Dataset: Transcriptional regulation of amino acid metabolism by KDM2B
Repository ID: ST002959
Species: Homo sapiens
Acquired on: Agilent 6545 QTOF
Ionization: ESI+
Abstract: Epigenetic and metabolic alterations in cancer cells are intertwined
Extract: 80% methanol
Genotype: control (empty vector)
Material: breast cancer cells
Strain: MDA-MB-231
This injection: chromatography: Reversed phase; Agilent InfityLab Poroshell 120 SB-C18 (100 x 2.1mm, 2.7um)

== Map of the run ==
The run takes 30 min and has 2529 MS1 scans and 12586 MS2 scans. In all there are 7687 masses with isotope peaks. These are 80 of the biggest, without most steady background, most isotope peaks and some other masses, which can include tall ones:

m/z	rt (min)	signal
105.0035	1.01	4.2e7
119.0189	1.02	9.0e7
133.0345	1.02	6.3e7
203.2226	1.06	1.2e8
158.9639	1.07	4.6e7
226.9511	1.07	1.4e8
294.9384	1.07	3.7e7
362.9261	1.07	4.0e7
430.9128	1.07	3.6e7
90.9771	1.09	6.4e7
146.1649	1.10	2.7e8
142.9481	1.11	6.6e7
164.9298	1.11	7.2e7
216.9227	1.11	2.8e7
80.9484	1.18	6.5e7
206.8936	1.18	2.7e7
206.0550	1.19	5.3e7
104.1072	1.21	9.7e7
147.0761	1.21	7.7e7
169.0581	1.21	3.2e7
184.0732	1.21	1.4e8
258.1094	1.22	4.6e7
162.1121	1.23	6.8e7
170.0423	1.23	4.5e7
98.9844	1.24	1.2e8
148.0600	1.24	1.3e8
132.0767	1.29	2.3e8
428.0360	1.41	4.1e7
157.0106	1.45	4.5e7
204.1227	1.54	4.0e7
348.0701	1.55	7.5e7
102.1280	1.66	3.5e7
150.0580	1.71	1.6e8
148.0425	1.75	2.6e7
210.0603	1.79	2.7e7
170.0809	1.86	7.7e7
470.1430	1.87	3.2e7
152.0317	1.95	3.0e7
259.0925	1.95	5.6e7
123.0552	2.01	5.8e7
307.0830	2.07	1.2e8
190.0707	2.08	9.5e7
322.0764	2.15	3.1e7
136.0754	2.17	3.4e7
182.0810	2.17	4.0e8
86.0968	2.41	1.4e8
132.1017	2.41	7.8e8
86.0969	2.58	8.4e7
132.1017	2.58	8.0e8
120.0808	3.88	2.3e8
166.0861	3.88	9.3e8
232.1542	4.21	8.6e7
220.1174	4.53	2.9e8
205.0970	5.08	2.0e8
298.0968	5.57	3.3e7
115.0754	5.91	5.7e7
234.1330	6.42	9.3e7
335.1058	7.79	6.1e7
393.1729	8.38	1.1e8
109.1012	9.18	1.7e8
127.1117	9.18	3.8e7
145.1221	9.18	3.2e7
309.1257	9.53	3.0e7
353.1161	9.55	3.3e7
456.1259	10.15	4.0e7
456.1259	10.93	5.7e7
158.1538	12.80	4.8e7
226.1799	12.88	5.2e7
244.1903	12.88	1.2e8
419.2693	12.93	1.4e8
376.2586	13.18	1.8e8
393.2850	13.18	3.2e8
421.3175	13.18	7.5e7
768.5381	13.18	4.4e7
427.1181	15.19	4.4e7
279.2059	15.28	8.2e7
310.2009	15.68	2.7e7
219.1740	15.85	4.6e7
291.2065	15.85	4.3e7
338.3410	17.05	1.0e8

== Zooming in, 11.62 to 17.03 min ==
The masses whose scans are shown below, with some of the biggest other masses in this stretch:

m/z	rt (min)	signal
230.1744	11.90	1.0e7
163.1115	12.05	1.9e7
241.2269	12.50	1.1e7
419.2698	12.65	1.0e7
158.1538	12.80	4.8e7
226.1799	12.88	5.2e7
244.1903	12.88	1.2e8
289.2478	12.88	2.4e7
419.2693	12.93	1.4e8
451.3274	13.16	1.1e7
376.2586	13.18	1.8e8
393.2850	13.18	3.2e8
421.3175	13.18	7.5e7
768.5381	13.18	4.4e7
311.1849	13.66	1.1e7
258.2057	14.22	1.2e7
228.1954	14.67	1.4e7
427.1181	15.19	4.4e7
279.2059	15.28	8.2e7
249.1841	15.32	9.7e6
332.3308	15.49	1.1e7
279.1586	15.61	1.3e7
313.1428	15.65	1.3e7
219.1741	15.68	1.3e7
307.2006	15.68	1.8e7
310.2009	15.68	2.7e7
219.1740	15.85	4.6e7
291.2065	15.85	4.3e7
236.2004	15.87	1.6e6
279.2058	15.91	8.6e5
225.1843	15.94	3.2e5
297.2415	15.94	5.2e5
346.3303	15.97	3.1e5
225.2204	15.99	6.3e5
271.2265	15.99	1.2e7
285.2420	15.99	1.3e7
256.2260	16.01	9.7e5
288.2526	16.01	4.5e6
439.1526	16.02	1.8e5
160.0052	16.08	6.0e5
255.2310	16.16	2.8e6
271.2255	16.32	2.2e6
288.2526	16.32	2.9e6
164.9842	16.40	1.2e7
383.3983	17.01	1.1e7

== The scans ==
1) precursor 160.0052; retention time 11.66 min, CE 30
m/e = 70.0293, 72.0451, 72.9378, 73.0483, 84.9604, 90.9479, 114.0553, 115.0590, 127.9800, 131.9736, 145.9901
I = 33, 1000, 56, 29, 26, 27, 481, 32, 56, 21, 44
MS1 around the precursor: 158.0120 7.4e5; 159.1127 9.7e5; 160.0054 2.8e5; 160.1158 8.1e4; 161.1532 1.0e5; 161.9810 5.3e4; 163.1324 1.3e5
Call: Likely inorganic or metal-containing ion. Confidence 0.80.

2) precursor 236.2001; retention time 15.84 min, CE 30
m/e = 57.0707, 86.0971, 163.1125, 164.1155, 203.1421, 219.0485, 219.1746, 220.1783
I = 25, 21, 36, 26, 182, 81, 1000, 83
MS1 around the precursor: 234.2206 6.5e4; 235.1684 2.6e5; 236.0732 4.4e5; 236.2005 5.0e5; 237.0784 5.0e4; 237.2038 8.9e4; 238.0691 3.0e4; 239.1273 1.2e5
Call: Ion formula C15H26NO+; adduct and structure open. Confidence 1.00.
Peaks: 219.1746 C15H23O+
Structure candidates, most likely first: 2-(aminomethyl)-3,5-ditert-butyl-phenol, CC(C)(C)c1cc(O)c(CN)c(C(C)(C)C)c1 as [M+H]+: 0.24; 3,5-Di-tert-butylbenzaldehyde, CC(C)(C)c1cc(C=O)cc(C(C)(C)C)c1 as [M+NH4]+: 0.21; 4-(aminomethyl)-2,6-ditert-butylphenol, CC(C)(C)c1cc(CN)cc(C(C)(C)C)c1O as [M+H]+: 0.10; other: 0.45

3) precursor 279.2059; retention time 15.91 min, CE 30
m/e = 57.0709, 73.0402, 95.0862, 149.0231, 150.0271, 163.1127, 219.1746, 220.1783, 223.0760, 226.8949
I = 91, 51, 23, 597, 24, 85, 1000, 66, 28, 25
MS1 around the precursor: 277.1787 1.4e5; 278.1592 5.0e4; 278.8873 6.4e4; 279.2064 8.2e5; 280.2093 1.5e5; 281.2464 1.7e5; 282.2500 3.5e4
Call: Likely formula C16H26N2O2 ([M+H]+, ion C16H27N2O2+). Confidence 0.97. Likely class: Benzene and substituted derivatives.
Peaks: 219.1746 C15H23O+; 163.1127 C11H15O+; 73.0402 C2H5N2O+; 57.0709 C4H9+
Structure candidates for C16H26N2O2 [M+H]+, most likely first: (3,5-ditert-butyl-4-hydroxyphenyl)methylurea, CC(C)(C)c1cc(CNC(N)=O)cc(C(C)(C)C)c1O: 0.26; CN(Cc1cc(C(C)(C)C)c(O)c(C(C)(C)C)c1)N=O (in silico): 0.12; other: 0.62

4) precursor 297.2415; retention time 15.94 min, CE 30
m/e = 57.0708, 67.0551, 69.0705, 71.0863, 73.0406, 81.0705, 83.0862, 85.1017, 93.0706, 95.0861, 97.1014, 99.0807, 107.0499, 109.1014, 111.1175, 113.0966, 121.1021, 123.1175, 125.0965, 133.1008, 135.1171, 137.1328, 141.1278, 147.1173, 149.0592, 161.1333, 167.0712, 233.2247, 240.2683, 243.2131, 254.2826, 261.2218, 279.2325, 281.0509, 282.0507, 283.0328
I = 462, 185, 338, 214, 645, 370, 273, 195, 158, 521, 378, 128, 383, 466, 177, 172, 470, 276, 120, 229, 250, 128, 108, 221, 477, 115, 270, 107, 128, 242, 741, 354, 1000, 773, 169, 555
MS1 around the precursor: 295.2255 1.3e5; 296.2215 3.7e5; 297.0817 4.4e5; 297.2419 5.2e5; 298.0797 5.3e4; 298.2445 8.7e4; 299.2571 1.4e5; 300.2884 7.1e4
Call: Ion formula C18H33O3+; adduct and structure open. Confidence 1.00.
Peaks: 279.2325 C18H31O2+; 261.2218 C18H29O+; 161.1333 C12H17+; 147.1173 C11H15+; 141.1278 C9H17O+; 137.1328 C10H17+; 135.1171 C10H15+; 133.1008 C10H13+; 125.0965 C8H13O+; 123.1175 C9H15+; 121.1021 C9H13+; 113.0966 C7H13O+; 111.1175 C8H15+; 109.1014 C8H13+; 107.0499 C7H7O+; 99.0807 C6H11O+; 97.1014 C7H13+; 95.0861 C7H11+; 93.0706 C7H9+; 85.1017 C6H13+; 83.0862 C6H11+; 81.0705 C6H9+; 71.0863 C5H11+; 69.0705 C5H9+; 67.0551 C5H7+; 57.0708 C4H9+

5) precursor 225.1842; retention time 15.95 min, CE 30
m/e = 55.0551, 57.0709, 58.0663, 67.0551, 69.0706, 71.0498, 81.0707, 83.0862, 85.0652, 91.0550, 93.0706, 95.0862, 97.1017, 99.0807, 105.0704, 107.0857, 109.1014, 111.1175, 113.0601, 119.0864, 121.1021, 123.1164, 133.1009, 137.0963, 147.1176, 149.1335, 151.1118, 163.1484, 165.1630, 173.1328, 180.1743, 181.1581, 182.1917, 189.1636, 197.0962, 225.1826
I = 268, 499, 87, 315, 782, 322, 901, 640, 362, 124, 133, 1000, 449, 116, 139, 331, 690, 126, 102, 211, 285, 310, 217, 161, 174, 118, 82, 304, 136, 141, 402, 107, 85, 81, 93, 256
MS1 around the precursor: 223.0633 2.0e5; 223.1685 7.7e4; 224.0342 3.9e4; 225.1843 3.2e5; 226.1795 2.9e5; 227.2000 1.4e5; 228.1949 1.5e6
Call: Ion formula C14H25O2+; adduct and structure open. Confidence 1.00.
Peaks: 189.1636 C14H21+; 173.1328 C13H17+; 163.1484 C12H19+; 151.1118 C10H15O+; 149.1335 C11H17+; 147.1176 C11H15+; 137.0963 C9H13O+; 123.1164 C9H15+; 121.1021 C9H13+; 119.0864 C9H11+; 113.0601 C6H9O2+; 111.1175 C8H15+; 109.1014 C8H13+; 107.0857 C8H11+; 105.0704 C8H9+; 99.0807 C6H11O+; 97.1017 C7H13+; 95.0862 C7H11+; 93.0706 C7H9+; 91.0550 C7H7+; 85.0652 C5H9O+; 83.0862 C6H11+; 81.0707 C6H9+; 71.0498 C4H7O+; 69.0706 C5H9+; 67.0551 C5H7+; 57.0709 C4H9+; 55.0551 C4H7+

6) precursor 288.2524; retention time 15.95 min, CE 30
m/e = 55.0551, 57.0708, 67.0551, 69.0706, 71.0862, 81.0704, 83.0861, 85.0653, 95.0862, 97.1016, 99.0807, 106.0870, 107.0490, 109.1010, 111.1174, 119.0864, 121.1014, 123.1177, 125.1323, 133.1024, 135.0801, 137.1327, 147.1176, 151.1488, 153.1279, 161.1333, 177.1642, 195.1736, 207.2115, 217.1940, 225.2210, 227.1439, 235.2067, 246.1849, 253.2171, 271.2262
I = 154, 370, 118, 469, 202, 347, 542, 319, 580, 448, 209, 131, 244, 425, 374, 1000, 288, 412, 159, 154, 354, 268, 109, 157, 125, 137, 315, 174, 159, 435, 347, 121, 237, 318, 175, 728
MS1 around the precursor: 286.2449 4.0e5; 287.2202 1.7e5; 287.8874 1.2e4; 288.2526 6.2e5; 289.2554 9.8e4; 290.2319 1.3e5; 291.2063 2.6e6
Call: Likely formula C16H30O3 ([M+NH4]+, ion C16H34NO3+). Confidence 0.97.
Peaks: 253.2171 C16H29O2+; 235.2067 C16H27O+; 225.2210 C15H29O+; 207.2115 C15H27+; 177.1642 C13H21+; 153.1279 C10H17O+; 151.1488 C11H19+; 147.1176 C11H15+; 137.1327 C10H17+; 135.0801 C9H11O+; 133.1024 C10H13+; 125.1323 C9H17+; 123.1177 C9H15+; 121.1014 C9H13+; 119.0864 C9H11+; 111.1174 C8H15+; 109.1010 C8H13+; 107.0490 C7H7O+; 99.0807 C6H11O+; 97.1016 C7H13+; 95.0862 C7H11+; 85.0653 C5H9O+; 83.0861 C6H11+; 81.0704 C6H9+; 71.0862 C5H11+; 69.0706 C5H9+; 67.0551 C5H7+; 57.0708 C4H9+; 55.0551 C4H7+

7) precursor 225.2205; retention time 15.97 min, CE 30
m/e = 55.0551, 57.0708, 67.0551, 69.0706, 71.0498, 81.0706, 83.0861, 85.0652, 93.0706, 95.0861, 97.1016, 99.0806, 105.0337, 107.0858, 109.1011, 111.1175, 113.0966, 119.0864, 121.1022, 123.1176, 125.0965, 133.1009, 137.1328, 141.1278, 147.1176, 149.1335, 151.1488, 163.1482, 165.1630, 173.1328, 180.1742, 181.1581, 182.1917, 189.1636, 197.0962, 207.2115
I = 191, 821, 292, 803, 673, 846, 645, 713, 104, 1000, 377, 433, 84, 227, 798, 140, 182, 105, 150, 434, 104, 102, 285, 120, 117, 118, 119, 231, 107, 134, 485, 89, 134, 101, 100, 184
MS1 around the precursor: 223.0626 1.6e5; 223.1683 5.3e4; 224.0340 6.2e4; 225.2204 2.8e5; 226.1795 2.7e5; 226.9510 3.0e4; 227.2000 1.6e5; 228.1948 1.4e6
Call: Elutes with scan 6, which has this ion among its fragments, so it may be a piece broken off in the ion source. From this scan alone: Ion formula C15H29O+; adduct and structure open. Confidence 1.00.
Peaks: 207.2115 C15H27+; 163.1482 C12H19+; 151.1488 C11H19+; 141.1278 C9H17O+; 137.1328 C10H17+; 125.0965 C8H13O+; 123.1176 C9H15+; 121.1022 C9H13+; 113.0966 C7H13O+; 111.1175 C8H15+; 109.1011 C8H13+; 107.0858 C8H11+; 99.0806 C6H11O+; 97.1016 C7H13+; 95.0861 C7H11+; 93.0706 C7H9+; 85.0652 C5H9O+; 83.0861 C6H11+; 81.0706 C6H9+; 71.0498 C4H7O+; 69.0706 C5H9+; 67.0551 C5H7+; 57.0708 C4H9+; 55.0551 C4H7+
Structure candidates, most likely first: pentadec-2-en-4-one, CC=CC(=O)CCCCCCCCCCC as [M+H]+: 0.08; 2-hydroxypentadecan-4-one, CCCCCCCCCCCC(=O)CC(C)O as [M+H-H2O]+: 0.04; 1-hydroxypentadecan-4-one, CCCCCCCCCCCC(=O)CCCO as [M+H-H2O]+: 0.03; pentadec-3-en-2-one, CCCCCCCCCCCC=CC(C)=O as [M+H]+: 0.03; other: 0.82

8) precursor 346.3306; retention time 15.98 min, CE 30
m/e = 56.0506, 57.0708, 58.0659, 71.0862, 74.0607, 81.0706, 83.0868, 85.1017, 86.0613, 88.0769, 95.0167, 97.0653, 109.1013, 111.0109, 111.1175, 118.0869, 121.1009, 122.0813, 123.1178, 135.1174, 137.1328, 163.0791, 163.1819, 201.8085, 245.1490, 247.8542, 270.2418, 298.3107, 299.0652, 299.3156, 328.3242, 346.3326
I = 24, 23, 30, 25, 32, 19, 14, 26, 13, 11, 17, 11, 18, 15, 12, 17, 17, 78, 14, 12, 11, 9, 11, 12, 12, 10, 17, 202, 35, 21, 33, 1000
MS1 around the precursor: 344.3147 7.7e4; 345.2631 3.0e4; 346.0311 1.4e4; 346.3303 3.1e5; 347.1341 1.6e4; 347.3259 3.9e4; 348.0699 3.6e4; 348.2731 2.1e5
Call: Ion formula C20H44NO3+; adduct and structure open. Confidence 0.99.
Peaks: 346.3326 C20H44NO3+ (precursor); 298.3107 C19H40NO+; 137.1328 C10H17+; 135.1174 C10H15+; 123.1178 C9H15+; 122.0813 C4H12NO3+; 121.1009 C9H13+; 118.0869 C5H12NO2+; 111.1175 C8H15+; 109.1013 C8H13+; 97.0653 C6H9O+; 88.0769 C4H10NO+; 86.0613 C4H8NO+; 85.1017 C6H13+; 81.0706 C6H9+; 74.0607 C3H8NO+; 71.0862 C5H11+; 58.0659 C3H8N+; 57.0708 C4H9+; 56.0506 C3H6N+
Structure candidates for C20H44NO3 [M]+, most likely first: CCCCCCCCCCCCCCCC[N+](O)(CCO)CCO (in silico): 0.10; other: 0.90

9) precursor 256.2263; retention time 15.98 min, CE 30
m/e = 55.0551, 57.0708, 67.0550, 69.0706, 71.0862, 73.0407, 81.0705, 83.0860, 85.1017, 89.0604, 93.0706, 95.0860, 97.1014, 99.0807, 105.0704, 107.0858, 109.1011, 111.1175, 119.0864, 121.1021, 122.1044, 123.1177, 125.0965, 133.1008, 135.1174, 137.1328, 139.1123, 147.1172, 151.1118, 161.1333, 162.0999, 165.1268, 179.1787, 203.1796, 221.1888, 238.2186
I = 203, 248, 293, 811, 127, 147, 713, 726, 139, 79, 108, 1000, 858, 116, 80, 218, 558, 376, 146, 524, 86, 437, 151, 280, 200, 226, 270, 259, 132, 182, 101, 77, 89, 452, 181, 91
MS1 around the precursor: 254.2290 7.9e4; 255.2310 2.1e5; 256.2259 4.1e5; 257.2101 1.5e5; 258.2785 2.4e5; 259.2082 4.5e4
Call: Ion formula C15H30NO2+; adduct and structure open. Confidence 1.00.
Peaks: 203.1796 C15H23+; 161.1333 C12H17+; 139.1123 C9H15O+; 137.1328 C10H17+; 135.1174 C10H15+; 133.1008 C10H13+; 125.0965 C8H13O+; 123.1177 C9H15+; 121.1021 C9H13+; 119.0864 C9H11+; 111.1175 C8H15+; 109.1011 C8H13+; 107.0858 C8H11+; 105.0704 C8H9+; 99.0807 C6H11O+; 97.1014 C7H13+; 95.0860 C7H11+; 93.0706 C7H9+; 85.1017 C6H13+; 83.0860 C6H11+; 81.0705 C6H9+; 71.0862 C5H11+; 69.0706 C5H9+; 67.0550 C5H7+; 57.0708 C4H9+; 55.0551 C4H7+

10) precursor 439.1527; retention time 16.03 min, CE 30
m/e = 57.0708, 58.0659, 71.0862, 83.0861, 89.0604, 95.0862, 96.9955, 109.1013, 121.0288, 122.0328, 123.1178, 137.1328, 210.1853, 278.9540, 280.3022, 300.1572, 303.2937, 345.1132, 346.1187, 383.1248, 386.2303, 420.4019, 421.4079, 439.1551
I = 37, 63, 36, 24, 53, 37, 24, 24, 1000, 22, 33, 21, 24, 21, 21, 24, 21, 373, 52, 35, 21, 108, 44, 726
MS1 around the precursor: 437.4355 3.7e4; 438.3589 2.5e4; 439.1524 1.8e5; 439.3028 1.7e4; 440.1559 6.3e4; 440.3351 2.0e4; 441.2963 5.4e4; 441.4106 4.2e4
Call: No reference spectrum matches. Tentative formulas, best first: C20H27N2O7S+, score 0.13. Fragments with one fitting formula: 89.0604 C4H9O2+.

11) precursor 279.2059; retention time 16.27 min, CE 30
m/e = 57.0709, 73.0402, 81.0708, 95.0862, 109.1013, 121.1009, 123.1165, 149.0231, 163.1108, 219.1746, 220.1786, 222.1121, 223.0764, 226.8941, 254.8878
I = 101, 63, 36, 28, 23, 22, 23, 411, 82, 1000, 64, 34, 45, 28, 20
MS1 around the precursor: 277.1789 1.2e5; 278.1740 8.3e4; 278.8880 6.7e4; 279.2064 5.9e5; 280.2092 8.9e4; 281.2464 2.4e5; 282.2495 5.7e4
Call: Likely formula C16H26N2O2 ([M+H]+, ion C16H27N2O2+). Confidence 0.97. Likely class: Benzene and substituted derivatives.
Peaks: 219.1746 C15H23O+; 73.0402 C2H5N2O+; 57.0709 C4H9+
Structure candidates for C16H26N2O2 [M+H]+, most likely first: (3,5-ditert-butyl-4-hydroxyphenyl)methylurea, CC(C)(C)c1cc(CNC(N)=O)cc(C(C)(C)C)c1O: 0.26; CN(Cc1cc(C(C)(C)C)c(O)c(C(C)(C)C)c1)N=O (in silico): 0.12; other: 0.62

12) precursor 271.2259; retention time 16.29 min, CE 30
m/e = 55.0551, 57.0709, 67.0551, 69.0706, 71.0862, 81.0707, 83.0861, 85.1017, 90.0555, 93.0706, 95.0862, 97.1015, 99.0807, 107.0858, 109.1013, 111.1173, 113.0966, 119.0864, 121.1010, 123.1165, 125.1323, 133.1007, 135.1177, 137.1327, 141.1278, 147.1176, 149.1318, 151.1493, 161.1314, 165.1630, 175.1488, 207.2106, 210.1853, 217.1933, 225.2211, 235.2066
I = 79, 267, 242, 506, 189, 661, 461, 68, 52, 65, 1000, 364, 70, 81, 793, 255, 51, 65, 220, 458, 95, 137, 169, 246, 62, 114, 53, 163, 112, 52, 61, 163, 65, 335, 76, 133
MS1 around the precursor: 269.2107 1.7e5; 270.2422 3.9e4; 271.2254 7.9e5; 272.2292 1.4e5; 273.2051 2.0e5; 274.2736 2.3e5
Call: Likely formula C16H30O3 ([M+H]+, ion C16H31O3+). Confidence 0.90. Likely class: Fatty Acyls.
Peaks: 235.2066 C16H27O+; 225.2211 C15H29O+; 207.2106 C15H27+; 175.1488 C13H19+; 151.1493 C11H19+; 147.1176 C11H15+; 141.1278 C9H17O+; 137.1327 C10H17+; 135.1177 C10H15+; 133.1007 C10H13+; 125.1323 C9H17+; 123.1165 C9H15+; 121.1010 C9H13+; 119.0864 C9H11+; 113.0966 C7H13O+; 111.1173 C8H15+; 109.1013 C8H13+; 107.0858 C8H11+; 99.0807 C6H11O+; 97.1015 C7H13+; 95.0862 C7H11+; 93.0706 C7H9+; 85.1017 C6H13+; 83.0861 C6H11+; 81.0707 C6H9+; 71.0862 C5H11+; 69.0706 C5H9+; 67.0551 C5H7+; 57.0709 C4H9+; 55.0551 C4H7+

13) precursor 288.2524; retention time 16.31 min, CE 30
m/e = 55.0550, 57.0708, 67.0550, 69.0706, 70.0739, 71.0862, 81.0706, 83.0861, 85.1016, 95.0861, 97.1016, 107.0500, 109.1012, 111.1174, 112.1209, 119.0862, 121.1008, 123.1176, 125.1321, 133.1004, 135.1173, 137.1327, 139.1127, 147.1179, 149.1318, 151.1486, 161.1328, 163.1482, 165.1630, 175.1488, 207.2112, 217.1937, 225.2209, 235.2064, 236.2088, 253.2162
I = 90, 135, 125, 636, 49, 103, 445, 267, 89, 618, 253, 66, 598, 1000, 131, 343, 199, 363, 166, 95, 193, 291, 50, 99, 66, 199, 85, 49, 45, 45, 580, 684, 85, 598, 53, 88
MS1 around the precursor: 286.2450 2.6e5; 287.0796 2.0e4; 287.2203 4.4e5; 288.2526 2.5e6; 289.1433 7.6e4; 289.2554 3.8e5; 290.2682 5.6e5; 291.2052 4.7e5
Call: Elutes with scan 12, and the two masses fit one molecule, C16H30O3, as [M+H]+ there and [M+NH4]+ here. That would make the ion C16H34NO3+.
Peaks: 253.2162 C16H29O2+; 235.2064 C16H27O+; 207.2112 C15H27+; 175.1488 C13H19+; 151.1486 C11H19+; 147.1179 C11H15+; 139.1127 C9H15O+; 137.1327 C10H17+; 135.1173 C10H15+; 125.1321 C9H17+; 123.1176 C9H15+; 121.1008 C9H13+; 119.0862 C9H11+; 111.1174 C8H15+; 109.1012 C8H13+; 107.0500 C7H7O+; 97.1016 C7H13+; 95.0861 C7H11+; 85.1016 C6H13+; 83.0861 C6H11+; 81.0706 C6H9+; 71.0862 C5H11+; 69.0706 C5H9+; 67.0550 C5H7+; 57.0708 C4H9+; 55.0550 C4H7+

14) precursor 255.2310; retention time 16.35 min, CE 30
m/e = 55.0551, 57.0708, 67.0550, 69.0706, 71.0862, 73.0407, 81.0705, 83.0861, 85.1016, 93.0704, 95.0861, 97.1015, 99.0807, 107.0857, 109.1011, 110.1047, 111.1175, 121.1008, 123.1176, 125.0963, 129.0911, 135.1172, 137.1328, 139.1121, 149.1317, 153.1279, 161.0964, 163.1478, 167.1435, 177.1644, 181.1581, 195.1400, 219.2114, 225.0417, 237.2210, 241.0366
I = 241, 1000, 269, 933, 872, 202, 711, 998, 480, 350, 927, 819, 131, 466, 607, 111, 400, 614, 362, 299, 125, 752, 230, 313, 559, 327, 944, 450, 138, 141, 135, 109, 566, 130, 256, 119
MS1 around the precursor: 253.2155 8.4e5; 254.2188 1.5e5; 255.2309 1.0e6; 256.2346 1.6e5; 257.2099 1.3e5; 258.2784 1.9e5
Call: Ion formula C16H31O2+; adduct and structure open. Confidence 1.00.
Peaks: 219.2114 C16H27+; 177.1644 C13H21+; 167.1435 C11H19O+; 153.1279 C10H17O+; 139.1121 C9H15O+; 137.1328 C10H17+; 135.1172 C10H15+; 129.0911 C7H13O2+; 125.0963 C8H13O+; 123.1176 C9H15+; 121.1008 C9H13+; 111.1175 C8H15+; 109.1011 C8H13+; 107.0857 C8H11+; 99.0807 C6H11O+; 97.1015 C7H13+; 95.0861 C7H11+; 93.0704 C7H9+; 85.1016 C6H13+; 83.0861 C6H11+; 81.0705 C6H9+; 71.0862 C5H11+; 69.0706 C5H9+; 67.0550 C5H7+; 57.0708 C4H9+; 55.0551 C4H7+

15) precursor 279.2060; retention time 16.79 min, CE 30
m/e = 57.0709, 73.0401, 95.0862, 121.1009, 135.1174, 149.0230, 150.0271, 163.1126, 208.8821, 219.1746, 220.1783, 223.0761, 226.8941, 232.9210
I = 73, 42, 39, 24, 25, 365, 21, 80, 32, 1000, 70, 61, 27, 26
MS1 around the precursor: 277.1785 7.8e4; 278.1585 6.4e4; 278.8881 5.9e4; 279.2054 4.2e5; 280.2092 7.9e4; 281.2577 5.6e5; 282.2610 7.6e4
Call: Likely formula C16H26N2O2 ([M+H]+, ion C16H27N2O2+). Confidence 0.97. Likely class: Benzene and substituted derivatives.
Peaks: 219.1746 C15H23O+; 163.1126 C11H15O+; 73.0401 C2H5N2O+; 57.0709 C4H9+
Structure candidates for C16H26N2O2 [M+H]+, most likely first: (3,5-ditert-butyl-4-hydroxyphenyl)methylurea, CC(C)(C)c1cc(CNC(N)=O)cc(C(C)(C)C)c1O: 0.26; CN(Cc1cc(C(C)(C)C)c(O)c(C(C)(C)C)c1)N=O (in silico): 0.12; other: 0.62

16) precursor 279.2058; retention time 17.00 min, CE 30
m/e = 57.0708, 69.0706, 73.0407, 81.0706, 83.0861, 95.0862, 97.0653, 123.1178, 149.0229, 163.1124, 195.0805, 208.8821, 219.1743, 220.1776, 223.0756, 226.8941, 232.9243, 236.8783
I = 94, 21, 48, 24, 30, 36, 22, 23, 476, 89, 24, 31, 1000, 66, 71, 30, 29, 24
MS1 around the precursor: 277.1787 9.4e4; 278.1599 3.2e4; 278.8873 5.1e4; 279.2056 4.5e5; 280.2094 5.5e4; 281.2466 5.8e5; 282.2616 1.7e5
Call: Likely formula C16H26N2O2 ([M+H]+, ion C16H27N2O2+). Confidence 0.97. Likely class: Benzene and substituted derivatives.
Peaks: 219.1743 C15H23O+; 163.1124 C11H15O+; 73.0407 C2H5N2O+; 57.0708 C4H9+
Structure candidates for C16H26N2O2 [M+H]+, most likely first: (3,5-ditert-butyl-4-hydroxyphenyl)methylurea, CC(C)(C)c1cc(CNC(N)=O)cc(C(C)(C)C)c1O: 0.26; CN(Cc1cc(C(C)(C)C)c(O)c(C(C)(C)C)c1)N=O (in silico): 0.12; other: 0.62

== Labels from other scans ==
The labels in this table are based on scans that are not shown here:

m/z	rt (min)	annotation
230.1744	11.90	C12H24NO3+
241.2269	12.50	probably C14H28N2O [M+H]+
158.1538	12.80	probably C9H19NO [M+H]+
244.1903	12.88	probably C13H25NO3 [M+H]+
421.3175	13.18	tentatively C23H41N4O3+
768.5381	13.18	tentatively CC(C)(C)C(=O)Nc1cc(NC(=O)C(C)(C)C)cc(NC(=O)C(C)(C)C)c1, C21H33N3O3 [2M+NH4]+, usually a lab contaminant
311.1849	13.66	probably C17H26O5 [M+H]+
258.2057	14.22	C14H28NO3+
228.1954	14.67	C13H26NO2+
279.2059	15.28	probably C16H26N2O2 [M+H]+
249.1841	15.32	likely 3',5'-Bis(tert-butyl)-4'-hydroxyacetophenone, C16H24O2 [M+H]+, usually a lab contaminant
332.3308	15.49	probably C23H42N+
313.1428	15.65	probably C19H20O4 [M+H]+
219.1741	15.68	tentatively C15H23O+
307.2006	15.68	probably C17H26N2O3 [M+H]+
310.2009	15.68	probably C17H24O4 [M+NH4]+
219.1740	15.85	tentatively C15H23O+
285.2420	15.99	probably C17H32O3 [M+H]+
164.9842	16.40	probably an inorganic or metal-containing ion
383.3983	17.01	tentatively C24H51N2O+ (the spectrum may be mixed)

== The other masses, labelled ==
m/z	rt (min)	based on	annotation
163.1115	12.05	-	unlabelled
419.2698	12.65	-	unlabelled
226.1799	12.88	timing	probably [M+H-H2O]+ of the molecule that gives 244.1903 (C13H25NO3)
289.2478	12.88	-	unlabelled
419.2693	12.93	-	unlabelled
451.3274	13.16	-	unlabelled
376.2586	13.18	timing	probably [M+H]+ of the molecule that gives 768.5381 (C21H33N3O3), usually a lab contaminant
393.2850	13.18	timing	probably [M+NH4]+ of the molecule that gives 768.5381 (C21H33N3O3), usually a lab contaminant
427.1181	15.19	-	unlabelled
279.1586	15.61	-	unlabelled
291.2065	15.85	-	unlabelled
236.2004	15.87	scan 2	C15H26NO+
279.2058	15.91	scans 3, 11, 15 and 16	probably C16H26N2O2 [M+H]+
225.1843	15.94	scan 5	C14H25O2+
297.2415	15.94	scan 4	C18H33O3+
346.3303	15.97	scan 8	C20H44NO3+
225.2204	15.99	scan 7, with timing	C15H29O+, probably an in-source fragment of the molecule that gives 288.2526 (C16H30O3)
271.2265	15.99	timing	probably [M+H]+ of the molecule that gives 288.2526 (C16H30O3)
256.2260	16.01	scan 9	C15H30NO2+
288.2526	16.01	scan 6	probably C16H30O3 [M+NH4]+
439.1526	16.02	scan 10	unlabelled
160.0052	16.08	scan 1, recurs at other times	probably an inorganic or metal-containing ion (perhaps background, or a peak's tail)
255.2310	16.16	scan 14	C16H31O2+
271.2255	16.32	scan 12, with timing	probably [M+H]+ of the molecule that gives 288.2526 (C16H30O3)
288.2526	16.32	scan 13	probably C16H30O3 [M+NH4]+

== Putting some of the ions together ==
- At 12.88 min, 2 masses probably come from one molecule, C13H25NO3: 244.1903 [M+H]+ and 226.1799 [M+H-H2O]+.
- At 13.18 min, 3 masses probably come from one molecule, tentatively CC(C)(C)C(=O)Nc1cc(NC(=O)C(C)(C)C)cc(NC(=O)C(C)(C)C)c1 (C21H33N3O3), usually a lab contaminant: 768.5381 [2M+NH4]+, 376.2586 [M+H]+ and 393.2850 [M+NH4]+.
- At 16.01 min, 3 masses probably come from one molecule, C16H30O3: 288.2526 [M+NH4]+, 271.2265 [M+H]+ and 225.2204 fragment.
- At 16.32 min, 2 masses probably come from one molecule, C16H30O3: 288.2526 [M+NH4]+ and 271.2255 [M+H]+.